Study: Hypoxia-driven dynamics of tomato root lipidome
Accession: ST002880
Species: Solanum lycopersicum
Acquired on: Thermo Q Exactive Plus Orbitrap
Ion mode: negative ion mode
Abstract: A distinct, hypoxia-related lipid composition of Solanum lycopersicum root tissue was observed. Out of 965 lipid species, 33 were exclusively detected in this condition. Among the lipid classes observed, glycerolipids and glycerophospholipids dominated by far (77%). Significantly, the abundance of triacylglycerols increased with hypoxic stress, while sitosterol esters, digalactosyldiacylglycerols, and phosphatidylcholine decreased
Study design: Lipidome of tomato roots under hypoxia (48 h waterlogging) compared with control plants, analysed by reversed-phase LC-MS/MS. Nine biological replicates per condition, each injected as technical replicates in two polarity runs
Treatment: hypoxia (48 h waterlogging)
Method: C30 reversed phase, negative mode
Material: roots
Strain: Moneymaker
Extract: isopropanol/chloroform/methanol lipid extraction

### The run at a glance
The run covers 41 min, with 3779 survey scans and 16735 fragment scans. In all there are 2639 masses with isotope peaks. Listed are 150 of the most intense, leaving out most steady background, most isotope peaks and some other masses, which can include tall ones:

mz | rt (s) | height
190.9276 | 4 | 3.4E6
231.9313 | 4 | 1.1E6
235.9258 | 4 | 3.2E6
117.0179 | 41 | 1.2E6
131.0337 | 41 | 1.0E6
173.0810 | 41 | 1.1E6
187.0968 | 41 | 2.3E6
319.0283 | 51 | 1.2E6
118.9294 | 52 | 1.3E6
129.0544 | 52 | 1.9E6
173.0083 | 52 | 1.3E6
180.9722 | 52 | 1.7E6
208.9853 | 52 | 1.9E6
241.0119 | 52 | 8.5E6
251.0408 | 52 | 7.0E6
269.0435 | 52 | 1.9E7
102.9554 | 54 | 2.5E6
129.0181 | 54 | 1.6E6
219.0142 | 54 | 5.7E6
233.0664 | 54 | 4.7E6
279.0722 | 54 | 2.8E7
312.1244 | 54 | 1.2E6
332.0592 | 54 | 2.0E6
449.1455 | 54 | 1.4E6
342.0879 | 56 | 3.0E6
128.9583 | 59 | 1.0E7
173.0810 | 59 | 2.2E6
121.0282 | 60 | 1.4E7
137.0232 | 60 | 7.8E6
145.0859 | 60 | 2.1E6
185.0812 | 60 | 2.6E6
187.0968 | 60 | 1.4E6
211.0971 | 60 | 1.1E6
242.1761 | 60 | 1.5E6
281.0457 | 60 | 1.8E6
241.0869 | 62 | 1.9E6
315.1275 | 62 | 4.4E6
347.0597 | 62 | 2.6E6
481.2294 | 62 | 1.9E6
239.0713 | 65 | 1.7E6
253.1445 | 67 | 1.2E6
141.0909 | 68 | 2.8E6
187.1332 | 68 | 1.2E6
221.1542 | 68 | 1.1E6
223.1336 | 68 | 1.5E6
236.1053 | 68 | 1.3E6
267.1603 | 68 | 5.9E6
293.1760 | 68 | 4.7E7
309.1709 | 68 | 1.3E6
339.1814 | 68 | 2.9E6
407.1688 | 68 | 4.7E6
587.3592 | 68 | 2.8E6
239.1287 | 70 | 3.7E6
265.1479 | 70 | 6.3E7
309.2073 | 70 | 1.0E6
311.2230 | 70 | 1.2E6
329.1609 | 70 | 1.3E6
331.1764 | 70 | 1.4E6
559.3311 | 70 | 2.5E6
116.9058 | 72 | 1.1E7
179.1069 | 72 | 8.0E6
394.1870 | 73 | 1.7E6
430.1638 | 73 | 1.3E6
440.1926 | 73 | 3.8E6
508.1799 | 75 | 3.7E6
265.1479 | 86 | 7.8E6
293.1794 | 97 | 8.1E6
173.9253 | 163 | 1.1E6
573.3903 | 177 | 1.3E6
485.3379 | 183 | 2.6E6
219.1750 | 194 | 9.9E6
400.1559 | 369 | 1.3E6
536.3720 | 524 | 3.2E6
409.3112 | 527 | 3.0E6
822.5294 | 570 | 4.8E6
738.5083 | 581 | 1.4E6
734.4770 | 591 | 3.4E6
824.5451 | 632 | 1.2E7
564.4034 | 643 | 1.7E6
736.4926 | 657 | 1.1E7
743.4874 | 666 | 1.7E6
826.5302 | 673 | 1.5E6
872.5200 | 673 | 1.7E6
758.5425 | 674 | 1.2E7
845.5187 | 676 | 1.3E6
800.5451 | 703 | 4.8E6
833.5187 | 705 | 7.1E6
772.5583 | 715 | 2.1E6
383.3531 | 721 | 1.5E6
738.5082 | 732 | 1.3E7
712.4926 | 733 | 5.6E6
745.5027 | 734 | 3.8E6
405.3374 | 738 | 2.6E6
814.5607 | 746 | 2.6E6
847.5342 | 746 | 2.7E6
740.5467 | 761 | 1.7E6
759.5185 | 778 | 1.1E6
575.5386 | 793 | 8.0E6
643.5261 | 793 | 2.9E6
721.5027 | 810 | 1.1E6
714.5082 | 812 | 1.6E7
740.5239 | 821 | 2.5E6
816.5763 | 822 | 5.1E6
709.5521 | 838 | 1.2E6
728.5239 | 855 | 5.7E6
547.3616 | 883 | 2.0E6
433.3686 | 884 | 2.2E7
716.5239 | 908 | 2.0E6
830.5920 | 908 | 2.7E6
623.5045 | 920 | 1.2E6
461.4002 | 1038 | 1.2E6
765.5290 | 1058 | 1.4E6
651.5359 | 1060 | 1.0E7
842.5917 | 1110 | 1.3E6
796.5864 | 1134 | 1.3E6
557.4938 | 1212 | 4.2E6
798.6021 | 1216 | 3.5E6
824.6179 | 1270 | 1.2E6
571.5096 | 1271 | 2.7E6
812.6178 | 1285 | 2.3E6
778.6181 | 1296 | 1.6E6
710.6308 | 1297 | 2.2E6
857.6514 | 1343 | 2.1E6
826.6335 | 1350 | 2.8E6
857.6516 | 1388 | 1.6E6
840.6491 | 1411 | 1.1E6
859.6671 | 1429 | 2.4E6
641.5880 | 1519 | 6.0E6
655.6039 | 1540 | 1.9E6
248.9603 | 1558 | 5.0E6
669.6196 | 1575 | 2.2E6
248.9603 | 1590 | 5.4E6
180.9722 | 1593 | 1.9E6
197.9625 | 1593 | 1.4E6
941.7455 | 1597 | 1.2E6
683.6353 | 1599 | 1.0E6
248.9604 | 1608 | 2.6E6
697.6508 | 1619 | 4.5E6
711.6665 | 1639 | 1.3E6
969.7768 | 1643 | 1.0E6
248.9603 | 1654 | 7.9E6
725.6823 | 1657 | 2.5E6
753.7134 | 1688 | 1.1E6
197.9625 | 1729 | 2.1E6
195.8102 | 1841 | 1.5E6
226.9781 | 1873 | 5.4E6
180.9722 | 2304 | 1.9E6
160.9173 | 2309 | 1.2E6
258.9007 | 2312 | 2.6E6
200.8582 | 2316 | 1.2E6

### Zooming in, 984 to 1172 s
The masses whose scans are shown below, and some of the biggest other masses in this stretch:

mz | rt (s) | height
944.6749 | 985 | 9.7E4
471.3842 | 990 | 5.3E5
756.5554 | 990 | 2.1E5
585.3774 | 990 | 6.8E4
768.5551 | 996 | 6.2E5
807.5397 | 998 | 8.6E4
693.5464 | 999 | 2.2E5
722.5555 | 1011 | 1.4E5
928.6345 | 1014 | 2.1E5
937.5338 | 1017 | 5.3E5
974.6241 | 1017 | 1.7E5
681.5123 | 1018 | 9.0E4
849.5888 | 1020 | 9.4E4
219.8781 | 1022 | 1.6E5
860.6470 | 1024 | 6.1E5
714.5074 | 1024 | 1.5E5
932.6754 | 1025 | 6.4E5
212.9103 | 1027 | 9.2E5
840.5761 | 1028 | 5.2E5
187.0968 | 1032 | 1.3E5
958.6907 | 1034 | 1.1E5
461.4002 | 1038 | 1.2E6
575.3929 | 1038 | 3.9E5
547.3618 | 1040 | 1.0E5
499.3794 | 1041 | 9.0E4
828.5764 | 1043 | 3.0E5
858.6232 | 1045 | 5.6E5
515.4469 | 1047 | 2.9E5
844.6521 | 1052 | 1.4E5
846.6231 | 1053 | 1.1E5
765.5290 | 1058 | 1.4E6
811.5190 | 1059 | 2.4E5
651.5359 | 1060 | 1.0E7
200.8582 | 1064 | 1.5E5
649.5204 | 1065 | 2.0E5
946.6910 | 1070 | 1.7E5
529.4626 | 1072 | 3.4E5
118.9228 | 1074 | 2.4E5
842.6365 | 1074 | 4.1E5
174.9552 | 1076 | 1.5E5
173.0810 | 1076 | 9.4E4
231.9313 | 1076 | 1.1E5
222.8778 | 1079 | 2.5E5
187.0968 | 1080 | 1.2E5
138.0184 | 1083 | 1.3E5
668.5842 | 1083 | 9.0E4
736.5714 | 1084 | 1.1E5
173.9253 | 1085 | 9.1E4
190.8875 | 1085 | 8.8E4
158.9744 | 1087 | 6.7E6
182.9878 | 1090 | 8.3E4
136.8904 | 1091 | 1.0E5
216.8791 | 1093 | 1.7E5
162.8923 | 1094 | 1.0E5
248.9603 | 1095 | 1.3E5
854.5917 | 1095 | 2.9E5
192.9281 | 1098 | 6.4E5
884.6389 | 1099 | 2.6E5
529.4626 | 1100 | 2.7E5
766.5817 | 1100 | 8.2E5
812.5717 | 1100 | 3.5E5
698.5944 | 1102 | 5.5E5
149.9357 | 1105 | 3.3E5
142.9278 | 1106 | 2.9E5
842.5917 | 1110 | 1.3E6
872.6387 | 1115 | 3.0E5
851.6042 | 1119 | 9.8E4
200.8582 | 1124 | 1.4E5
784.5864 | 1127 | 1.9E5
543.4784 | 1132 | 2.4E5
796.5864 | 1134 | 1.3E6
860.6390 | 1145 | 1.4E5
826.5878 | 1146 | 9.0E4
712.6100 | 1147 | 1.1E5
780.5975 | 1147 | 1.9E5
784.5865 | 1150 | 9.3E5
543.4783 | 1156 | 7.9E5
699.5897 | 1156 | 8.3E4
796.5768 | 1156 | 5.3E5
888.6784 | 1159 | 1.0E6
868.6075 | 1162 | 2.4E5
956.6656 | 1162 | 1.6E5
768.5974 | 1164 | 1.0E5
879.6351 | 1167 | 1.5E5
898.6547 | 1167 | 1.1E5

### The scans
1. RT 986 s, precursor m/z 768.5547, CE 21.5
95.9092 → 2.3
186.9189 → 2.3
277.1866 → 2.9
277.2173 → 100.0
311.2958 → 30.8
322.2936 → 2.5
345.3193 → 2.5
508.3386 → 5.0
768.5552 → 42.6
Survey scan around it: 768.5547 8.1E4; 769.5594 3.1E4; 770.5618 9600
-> Ion C43H79NO8P-, likely [M-H]- of C43H80NO8P; structure open. Likely class: Glycerophospholipids.
Peak formulas, by exact mass:
277.2173 = C18H29O2-
311.2958 = C20H39O2-
768.5552 = C43H79NO8P- precursor

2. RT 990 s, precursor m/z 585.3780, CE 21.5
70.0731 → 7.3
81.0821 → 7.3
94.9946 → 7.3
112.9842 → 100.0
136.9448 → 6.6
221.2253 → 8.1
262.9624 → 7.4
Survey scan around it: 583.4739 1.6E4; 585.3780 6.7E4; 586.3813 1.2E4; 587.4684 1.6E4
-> Best ion formula, uncertain: C33H52F3O5-. Another ion of the same compound would help confirm this.

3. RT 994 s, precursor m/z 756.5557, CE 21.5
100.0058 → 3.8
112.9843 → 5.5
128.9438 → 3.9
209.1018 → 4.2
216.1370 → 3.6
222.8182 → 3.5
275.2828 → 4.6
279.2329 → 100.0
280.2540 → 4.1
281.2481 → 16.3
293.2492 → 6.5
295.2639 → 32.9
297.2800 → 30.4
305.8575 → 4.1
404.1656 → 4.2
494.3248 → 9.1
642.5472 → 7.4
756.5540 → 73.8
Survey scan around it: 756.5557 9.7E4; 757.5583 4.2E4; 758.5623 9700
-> Composition C42H79NO8P-; not identified further. Likely class: Glycerophospholipids.
Peak formulas, by exact mass:
279.2329 = C18H31O2-
281.2481 = C18H33O2-
293.2492 = C19H33O2-
295.2639 = C19H35O2-
297.2800 = C19H37O2-
494.3248 = C24H49NO7P-
642.5472 = C41H72NO4-
756.5540 = C42H79NO8P- precursor

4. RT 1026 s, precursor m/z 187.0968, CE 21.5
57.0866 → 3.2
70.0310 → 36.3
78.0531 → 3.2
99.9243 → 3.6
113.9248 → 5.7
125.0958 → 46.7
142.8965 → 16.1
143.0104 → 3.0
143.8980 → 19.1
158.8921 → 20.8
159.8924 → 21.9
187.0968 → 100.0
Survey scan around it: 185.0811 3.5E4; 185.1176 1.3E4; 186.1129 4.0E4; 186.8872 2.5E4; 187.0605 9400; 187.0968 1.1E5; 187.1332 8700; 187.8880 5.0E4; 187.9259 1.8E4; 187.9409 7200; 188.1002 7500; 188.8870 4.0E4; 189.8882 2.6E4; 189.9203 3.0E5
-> Reads as inorganic or metal-containing ion. This scan alone may not settle the call.

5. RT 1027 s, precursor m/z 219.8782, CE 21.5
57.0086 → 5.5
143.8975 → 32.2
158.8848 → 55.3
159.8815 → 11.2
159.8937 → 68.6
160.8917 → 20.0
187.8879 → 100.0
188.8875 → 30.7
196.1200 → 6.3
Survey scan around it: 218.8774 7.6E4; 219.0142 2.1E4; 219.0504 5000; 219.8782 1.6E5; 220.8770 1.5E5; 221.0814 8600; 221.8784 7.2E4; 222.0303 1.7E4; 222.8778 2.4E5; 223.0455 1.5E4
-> Reads as inorganic or metal-containing ion.

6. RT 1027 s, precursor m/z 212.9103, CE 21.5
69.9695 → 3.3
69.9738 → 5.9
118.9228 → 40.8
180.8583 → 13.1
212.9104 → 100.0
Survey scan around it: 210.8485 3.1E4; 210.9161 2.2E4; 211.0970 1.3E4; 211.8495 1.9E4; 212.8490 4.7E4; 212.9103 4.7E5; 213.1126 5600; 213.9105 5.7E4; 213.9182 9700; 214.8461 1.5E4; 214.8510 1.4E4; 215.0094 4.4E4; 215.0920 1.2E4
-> Reads as inorganic or metal-containing ion.

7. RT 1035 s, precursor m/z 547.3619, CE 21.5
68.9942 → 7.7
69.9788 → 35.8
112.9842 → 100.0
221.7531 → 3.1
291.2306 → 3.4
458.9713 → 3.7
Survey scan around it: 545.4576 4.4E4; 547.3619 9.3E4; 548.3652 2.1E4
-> Composition C30H50F3O5-; not identified further. Another ion of the same compound would help confirm this.

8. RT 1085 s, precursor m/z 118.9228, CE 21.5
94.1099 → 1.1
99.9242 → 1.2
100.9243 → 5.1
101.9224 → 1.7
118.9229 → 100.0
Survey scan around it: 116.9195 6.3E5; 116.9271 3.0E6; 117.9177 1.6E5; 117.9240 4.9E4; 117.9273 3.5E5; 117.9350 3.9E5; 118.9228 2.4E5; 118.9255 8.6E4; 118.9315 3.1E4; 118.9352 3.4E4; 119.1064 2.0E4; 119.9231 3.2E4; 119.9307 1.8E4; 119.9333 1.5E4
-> Reads as inorganic or metal-containing ion.

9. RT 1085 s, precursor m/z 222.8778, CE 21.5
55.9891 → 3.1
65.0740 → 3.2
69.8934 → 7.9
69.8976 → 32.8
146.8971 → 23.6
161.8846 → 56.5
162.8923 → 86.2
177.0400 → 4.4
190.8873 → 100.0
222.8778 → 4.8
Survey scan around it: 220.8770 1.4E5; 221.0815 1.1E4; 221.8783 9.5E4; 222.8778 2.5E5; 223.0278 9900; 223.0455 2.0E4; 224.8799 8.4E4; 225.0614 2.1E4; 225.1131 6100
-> Reads as inorganic or metal-containing ion.

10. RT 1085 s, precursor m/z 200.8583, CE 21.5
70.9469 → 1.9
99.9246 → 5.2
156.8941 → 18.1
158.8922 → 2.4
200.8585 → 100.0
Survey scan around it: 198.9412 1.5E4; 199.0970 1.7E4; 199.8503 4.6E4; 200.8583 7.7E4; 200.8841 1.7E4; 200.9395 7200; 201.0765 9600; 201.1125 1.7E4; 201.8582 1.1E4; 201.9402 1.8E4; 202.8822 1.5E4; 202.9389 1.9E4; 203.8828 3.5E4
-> Reads as inorganic or metal-containing ion.

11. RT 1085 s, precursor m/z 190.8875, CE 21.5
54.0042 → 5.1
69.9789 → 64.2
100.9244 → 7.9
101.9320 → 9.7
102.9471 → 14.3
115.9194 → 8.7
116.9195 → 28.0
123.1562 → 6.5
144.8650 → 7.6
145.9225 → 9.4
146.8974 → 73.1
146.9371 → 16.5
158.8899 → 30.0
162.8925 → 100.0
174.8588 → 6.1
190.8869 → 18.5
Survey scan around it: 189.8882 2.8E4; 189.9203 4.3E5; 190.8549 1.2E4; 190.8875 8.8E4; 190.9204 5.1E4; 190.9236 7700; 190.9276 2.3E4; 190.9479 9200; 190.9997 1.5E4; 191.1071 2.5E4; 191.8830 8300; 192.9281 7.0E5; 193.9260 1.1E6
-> Reads as inorganic or metal-containing ion. The spectrum may be mixed.

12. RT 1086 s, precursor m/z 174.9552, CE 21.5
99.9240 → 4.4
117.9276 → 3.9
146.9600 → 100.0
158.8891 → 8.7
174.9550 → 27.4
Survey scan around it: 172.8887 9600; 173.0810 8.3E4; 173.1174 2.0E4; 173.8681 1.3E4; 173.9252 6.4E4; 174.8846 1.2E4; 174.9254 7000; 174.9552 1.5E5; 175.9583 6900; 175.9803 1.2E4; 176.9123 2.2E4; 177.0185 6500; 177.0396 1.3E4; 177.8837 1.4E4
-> Reads as inorganic or metal-containing ion. This scan alone may not settle the call.

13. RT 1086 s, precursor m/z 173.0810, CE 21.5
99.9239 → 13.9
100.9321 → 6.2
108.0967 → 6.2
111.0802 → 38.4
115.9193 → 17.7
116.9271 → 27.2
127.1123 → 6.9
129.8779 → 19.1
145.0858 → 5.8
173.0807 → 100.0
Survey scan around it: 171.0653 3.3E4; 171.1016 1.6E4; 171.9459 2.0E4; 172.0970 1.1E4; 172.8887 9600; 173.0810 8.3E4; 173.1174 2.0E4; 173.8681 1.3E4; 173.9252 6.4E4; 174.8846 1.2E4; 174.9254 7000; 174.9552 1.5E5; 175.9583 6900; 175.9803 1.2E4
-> Reads as inorganic or metal-containing ion. This scan alone may not settle the call.

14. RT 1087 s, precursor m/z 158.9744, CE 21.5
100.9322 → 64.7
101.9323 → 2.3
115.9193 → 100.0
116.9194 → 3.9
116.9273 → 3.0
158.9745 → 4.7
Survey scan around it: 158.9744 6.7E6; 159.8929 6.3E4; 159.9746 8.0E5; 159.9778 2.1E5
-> Reads as inorganic or metal-containing ion.

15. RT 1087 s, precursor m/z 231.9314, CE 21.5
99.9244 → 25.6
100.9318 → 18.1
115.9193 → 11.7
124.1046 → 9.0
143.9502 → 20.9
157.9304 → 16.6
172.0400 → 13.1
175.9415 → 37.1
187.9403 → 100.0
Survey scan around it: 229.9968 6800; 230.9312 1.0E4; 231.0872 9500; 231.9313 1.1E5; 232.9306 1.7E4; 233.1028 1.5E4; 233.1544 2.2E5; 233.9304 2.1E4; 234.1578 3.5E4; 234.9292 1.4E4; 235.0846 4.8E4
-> Reads as inorganic or metal-containing ion.

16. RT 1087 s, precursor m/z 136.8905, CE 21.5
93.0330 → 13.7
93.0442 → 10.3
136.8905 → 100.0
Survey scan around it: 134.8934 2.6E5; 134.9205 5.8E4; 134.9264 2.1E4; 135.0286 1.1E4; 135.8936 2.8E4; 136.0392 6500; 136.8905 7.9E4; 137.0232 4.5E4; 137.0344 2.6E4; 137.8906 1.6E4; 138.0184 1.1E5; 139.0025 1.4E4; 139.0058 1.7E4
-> Reads as inorganic or metal-containing ion. This scan alone may not settle the call.

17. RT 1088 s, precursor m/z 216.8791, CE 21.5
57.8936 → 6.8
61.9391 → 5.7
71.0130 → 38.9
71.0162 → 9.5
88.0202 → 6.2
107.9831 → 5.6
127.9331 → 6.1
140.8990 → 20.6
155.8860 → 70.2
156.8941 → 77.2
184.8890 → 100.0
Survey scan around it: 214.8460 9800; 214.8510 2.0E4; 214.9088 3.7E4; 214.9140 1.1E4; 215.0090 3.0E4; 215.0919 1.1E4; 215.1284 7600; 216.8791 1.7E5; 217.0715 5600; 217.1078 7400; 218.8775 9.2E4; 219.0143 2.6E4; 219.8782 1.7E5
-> Reads as inorganic or metal-containing ion.

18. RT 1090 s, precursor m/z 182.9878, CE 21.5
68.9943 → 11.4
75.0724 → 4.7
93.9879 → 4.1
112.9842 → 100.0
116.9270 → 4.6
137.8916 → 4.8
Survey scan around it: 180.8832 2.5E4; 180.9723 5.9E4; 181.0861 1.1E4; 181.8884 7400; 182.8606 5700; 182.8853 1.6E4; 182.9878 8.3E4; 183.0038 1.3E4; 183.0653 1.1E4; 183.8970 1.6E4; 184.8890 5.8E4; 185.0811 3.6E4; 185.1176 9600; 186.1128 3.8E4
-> Reads as inorganic or metal-containing ion.

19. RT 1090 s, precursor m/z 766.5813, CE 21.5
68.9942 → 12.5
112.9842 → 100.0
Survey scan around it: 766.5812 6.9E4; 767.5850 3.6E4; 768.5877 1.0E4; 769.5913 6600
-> Best ion formula, uncertain: C42H81NNaO9-. Another ion of the same compound would help confirm this.

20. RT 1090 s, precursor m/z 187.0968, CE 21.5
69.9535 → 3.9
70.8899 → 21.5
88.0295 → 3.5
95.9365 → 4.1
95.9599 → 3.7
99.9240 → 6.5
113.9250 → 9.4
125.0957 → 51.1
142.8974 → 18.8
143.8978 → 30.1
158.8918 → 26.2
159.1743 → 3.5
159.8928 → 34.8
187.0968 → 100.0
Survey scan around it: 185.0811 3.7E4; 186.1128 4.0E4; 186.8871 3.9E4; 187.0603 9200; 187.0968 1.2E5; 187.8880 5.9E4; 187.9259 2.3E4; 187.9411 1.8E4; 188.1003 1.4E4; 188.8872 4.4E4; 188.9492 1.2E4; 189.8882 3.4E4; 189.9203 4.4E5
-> Reads as inorganic or metal-containing ion. This scan alone may not settle the call.

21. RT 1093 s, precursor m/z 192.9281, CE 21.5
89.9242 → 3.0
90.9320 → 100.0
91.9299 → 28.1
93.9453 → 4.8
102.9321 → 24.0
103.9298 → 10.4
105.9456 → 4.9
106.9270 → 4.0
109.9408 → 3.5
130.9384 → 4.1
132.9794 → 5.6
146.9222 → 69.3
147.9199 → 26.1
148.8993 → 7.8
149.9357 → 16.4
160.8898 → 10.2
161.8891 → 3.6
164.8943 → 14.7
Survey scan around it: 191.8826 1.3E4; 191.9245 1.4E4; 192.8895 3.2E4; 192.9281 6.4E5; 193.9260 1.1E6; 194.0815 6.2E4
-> Reads as inorganic or metal-containing ion.

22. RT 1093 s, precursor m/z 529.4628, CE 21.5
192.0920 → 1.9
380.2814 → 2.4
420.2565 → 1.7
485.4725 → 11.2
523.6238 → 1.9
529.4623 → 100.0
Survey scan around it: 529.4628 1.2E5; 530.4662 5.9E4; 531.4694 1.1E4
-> Ion C35H61O3-, likely [M-H]- of C35H62O3; structure open.
Peak formulas, by exact mass:
485.4725 = C34H61O-
529.4623 = C35H61O3- precursor

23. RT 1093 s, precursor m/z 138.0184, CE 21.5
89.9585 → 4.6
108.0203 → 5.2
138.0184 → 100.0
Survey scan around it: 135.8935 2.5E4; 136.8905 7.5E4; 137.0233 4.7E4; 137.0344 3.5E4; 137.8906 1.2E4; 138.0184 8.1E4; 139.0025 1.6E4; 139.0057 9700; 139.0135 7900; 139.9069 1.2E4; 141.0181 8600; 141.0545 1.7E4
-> Reads as inorganic or metal-containing ion. This scan alone may not settle the call.

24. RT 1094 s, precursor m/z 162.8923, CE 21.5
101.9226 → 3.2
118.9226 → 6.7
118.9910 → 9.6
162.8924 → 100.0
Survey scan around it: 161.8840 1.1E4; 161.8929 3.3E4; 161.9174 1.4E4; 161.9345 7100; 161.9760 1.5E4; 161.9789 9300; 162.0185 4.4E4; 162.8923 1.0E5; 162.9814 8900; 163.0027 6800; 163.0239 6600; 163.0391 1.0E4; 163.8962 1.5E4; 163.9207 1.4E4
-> Reads as inorganic or metal-containing ion. This scan alone may not settle the call.

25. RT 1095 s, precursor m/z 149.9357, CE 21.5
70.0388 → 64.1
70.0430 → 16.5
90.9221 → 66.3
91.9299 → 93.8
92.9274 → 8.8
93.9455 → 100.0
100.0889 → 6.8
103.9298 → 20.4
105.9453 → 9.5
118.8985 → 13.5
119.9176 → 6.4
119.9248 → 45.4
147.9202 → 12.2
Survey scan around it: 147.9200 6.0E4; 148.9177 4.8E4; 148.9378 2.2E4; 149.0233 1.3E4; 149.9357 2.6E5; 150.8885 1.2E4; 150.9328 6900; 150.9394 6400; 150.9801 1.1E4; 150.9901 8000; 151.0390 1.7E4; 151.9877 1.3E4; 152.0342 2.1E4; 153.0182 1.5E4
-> Reads as inorganic or metal-containing ion.

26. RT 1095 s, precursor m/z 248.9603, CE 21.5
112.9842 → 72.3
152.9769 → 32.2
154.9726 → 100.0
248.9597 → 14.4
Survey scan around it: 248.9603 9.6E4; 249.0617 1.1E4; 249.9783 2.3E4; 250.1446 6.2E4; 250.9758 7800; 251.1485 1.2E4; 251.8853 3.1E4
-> Reads as inorganic or metal-containing ion.

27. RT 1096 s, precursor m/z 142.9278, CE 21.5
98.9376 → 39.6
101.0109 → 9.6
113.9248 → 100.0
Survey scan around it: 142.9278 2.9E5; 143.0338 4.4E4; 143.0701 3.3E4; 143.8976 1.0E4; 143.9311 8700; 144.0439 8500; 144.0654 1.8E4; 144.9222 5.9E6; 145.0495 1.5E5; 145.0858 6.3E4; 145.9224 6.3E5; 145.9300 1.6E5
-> Reads as inorganic or metal-containing ion. This scan alone may not settle the call.

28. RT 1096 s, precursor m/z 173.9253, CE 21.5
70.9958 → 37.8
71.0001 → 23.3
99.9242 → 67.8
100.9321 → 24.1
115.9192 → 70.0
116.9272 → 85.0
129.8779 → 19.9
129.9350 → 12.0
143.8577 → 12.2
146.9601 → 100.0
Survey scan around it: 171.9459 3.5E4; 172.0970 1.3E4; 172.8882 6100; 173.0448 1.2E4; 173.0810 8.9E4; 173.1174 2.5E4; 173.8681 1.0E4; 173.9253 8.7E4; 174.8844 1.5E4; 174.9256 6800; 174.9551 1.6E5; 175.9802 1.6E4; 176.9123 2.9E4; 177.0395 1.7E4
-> Reads as inorganic or metal-containing ion.

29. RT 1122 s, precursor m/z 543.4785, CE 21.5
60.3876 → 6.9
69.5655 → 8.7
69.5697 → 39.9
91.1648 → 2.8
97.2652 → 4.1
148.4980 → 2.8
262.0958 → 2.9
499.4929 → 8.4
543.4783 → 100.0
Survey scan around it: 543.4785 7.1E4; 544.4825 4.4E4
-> Composition C36H63O3-; not identified further. This scan alone may not settle the call.

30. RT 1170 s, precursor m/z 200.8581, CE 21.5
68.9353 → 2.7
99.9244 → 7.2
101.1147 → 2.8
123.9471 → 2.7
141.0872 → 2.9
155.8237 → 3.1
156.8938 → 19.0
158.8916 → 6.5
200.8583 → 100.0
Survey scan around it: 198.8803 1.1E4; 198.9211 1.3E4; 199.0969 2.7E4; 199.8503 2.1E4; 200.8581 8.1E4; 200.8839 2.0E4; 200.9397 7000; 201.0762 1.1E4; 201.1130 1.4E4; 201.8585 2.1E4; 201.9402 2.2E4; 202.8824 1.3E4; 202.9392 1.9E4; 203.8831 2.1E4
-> Reads as inorganic or metal-containing ion.

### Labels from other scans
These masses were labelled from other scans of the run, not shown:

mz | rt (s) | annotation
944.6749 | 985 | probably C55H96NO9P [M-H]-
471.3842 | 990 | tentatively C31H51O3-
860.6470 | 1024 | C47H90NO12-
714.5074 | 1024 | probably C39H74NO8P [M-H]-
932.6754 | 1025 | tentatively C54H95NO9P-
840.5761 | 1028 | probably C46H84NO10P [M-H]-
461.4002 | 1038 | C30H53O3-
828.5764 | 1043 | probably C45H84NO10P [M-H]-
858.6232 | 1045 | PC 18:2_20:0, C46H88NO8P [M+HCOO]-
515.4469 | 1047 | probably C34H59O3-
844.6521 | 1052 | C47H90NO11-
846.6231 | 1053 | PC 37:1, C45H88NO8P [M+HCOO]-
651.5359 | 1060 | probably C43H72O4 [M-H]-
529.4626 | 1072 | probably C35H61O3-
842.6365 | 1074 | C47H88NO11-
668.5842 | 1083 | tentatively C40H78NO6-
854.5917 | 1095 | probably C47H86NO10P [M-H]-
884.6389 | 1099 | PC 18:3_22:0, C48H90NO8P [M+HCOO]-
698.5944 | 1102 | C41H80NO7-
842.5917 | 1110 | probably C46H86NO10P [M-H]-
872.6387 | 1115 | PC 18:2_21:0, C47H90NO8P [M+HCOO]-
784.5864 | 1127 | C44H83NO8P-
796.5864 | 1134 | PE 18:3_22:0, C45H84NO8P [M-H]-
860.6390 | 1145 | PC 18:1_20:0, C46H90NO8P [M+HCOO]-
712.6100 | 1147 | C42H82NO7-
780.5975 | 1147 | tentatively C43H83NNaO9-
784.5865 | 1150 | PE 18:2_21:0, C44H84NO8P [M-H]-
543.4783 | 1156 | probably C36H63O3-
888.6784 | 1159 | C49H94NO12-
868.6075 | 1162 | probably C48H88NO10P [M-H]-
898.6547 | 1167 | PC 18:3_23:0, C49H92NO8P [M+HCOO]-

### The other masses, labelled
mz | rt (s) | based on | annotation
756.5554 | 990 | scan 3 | C42H79NO8P-
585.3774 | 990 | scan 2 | tentatively C33H52F3O5-
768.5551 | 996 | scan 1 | probably C43H80NO8P [M-H]-
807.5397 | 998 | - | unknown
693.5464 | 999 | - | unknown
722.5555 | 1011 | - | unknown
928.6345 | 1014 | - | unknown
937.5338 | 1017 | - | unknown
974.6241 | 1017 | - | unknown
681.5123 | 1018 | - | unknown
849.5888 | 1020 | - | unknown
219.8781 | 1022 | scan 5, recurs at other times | probably an inorganic or metal-containing ion (perhaps background, or a peak's tail)
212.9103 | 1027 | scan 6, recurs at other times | probably an inorganic or metal-containing ion (perhaps background, or a peak's tail)
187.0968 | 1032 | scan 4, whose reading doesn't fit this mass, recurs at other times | unknown (perhaps background, or a peak's tail)
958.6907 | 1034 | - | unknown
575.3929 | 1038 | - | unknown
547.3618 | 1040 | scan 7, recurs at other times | probably C30H50F3O5- (perhaps background, or a peak's tail)
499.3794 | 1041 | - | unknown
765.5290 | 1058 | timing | probably [M+CF3COO]- of the molecule that gives 651.5359 (C43H72O4)
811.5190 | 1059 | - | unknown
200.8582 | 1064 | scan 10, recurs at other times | probably an inorganic or metal-containing ion (perhaps background, or a peak's tail)
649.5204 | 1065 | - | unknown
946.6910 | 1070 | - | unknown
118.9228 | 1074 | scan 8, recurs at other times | probably an inorganic or metal-containing ion (perhaps background, or a peak's tail)
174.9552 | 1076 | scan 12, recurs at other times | probably an inorganic or metal-containing ion (perhaps background, or a peak's tail)
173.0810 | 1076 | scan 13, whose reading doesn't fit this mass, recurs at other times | unknown (perhaps background, or a peak's tail)
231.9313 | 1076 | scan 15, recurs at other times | probably an inorganic or metal-containing ion (perhaps background, or a peak's tail)
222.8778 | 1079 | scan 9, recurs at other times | probably an inorganic or metal-containing ion (perhaps background, or a peak's tail)
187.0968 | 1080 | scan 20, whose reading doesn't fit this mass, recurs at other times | unknown (perhaps background, or a peak's tail)
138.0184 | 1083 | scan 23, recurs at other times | probably an inorganic or metal-containing ion (perhaps background, or a peak's tail)
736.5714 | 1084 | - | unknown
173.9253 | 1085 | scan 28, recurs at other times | probably an inorganic or metal-containing ion (perhaps background, or a peak's tail)
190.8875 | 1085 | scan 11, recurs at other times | probably an inorganic or metal-containing ion (perhaps background, or a peak's tail)
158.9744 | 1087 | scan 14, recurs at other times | probably an inorganic or metal-containing ion (perhaps background, or a peak's tail)
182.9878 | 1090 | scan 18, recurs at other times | probably an inorganic or metal-containing ion (perhaps background, or a peak's tail)
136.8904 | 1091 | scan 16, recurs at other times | probably an inorganic or metal-containing ion (perhaps background, or a peak's tail)
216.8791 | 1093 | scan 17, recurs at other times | probably an inorganic or metal-containing ion (perhaps background, or a peak's tail)
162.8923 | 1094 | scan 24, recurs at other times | probably an inorganic or metal-containing ion (perhaps background, or a peak's tail)
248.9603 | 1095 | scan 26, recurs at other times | probably an inorganic or metal-containing ion (perhaps background, or a peak's tail)
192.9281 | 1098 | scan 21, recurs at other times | probably an inorganic or metal-containing ion (perhaps background, or a peak's tail)
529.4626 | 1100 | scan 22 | probably C35H62O3 [M-H]-
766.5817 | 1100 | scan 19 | tentatively C42H81NNaO9-
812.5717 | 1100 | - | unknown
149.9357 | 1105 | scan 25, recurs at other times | probably an inorganic or metal-containing ion (perhaps background, or a peak's tail)
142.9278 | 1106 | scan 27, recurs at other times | probably an inorganic or metal-containing ion (perhaps background, or a peak's tail)
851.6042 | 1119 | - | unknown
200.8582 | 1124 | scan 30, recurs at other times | probably an inorganic or metal-containing ion (perhaps background, or a peak's tail)
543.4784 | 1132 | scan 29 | probably C36H63O3-
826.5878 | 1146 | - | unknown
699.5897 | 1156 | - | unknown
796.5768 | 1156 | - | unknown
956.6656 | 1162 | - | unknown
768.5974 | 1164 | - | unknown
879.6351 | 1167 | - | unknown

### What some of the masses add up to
- At 1060 s, 2 masses probably come from one molecule, C43H72O4: 651.5359 [M-H]- and 765.5290 [M+CF3COO]-.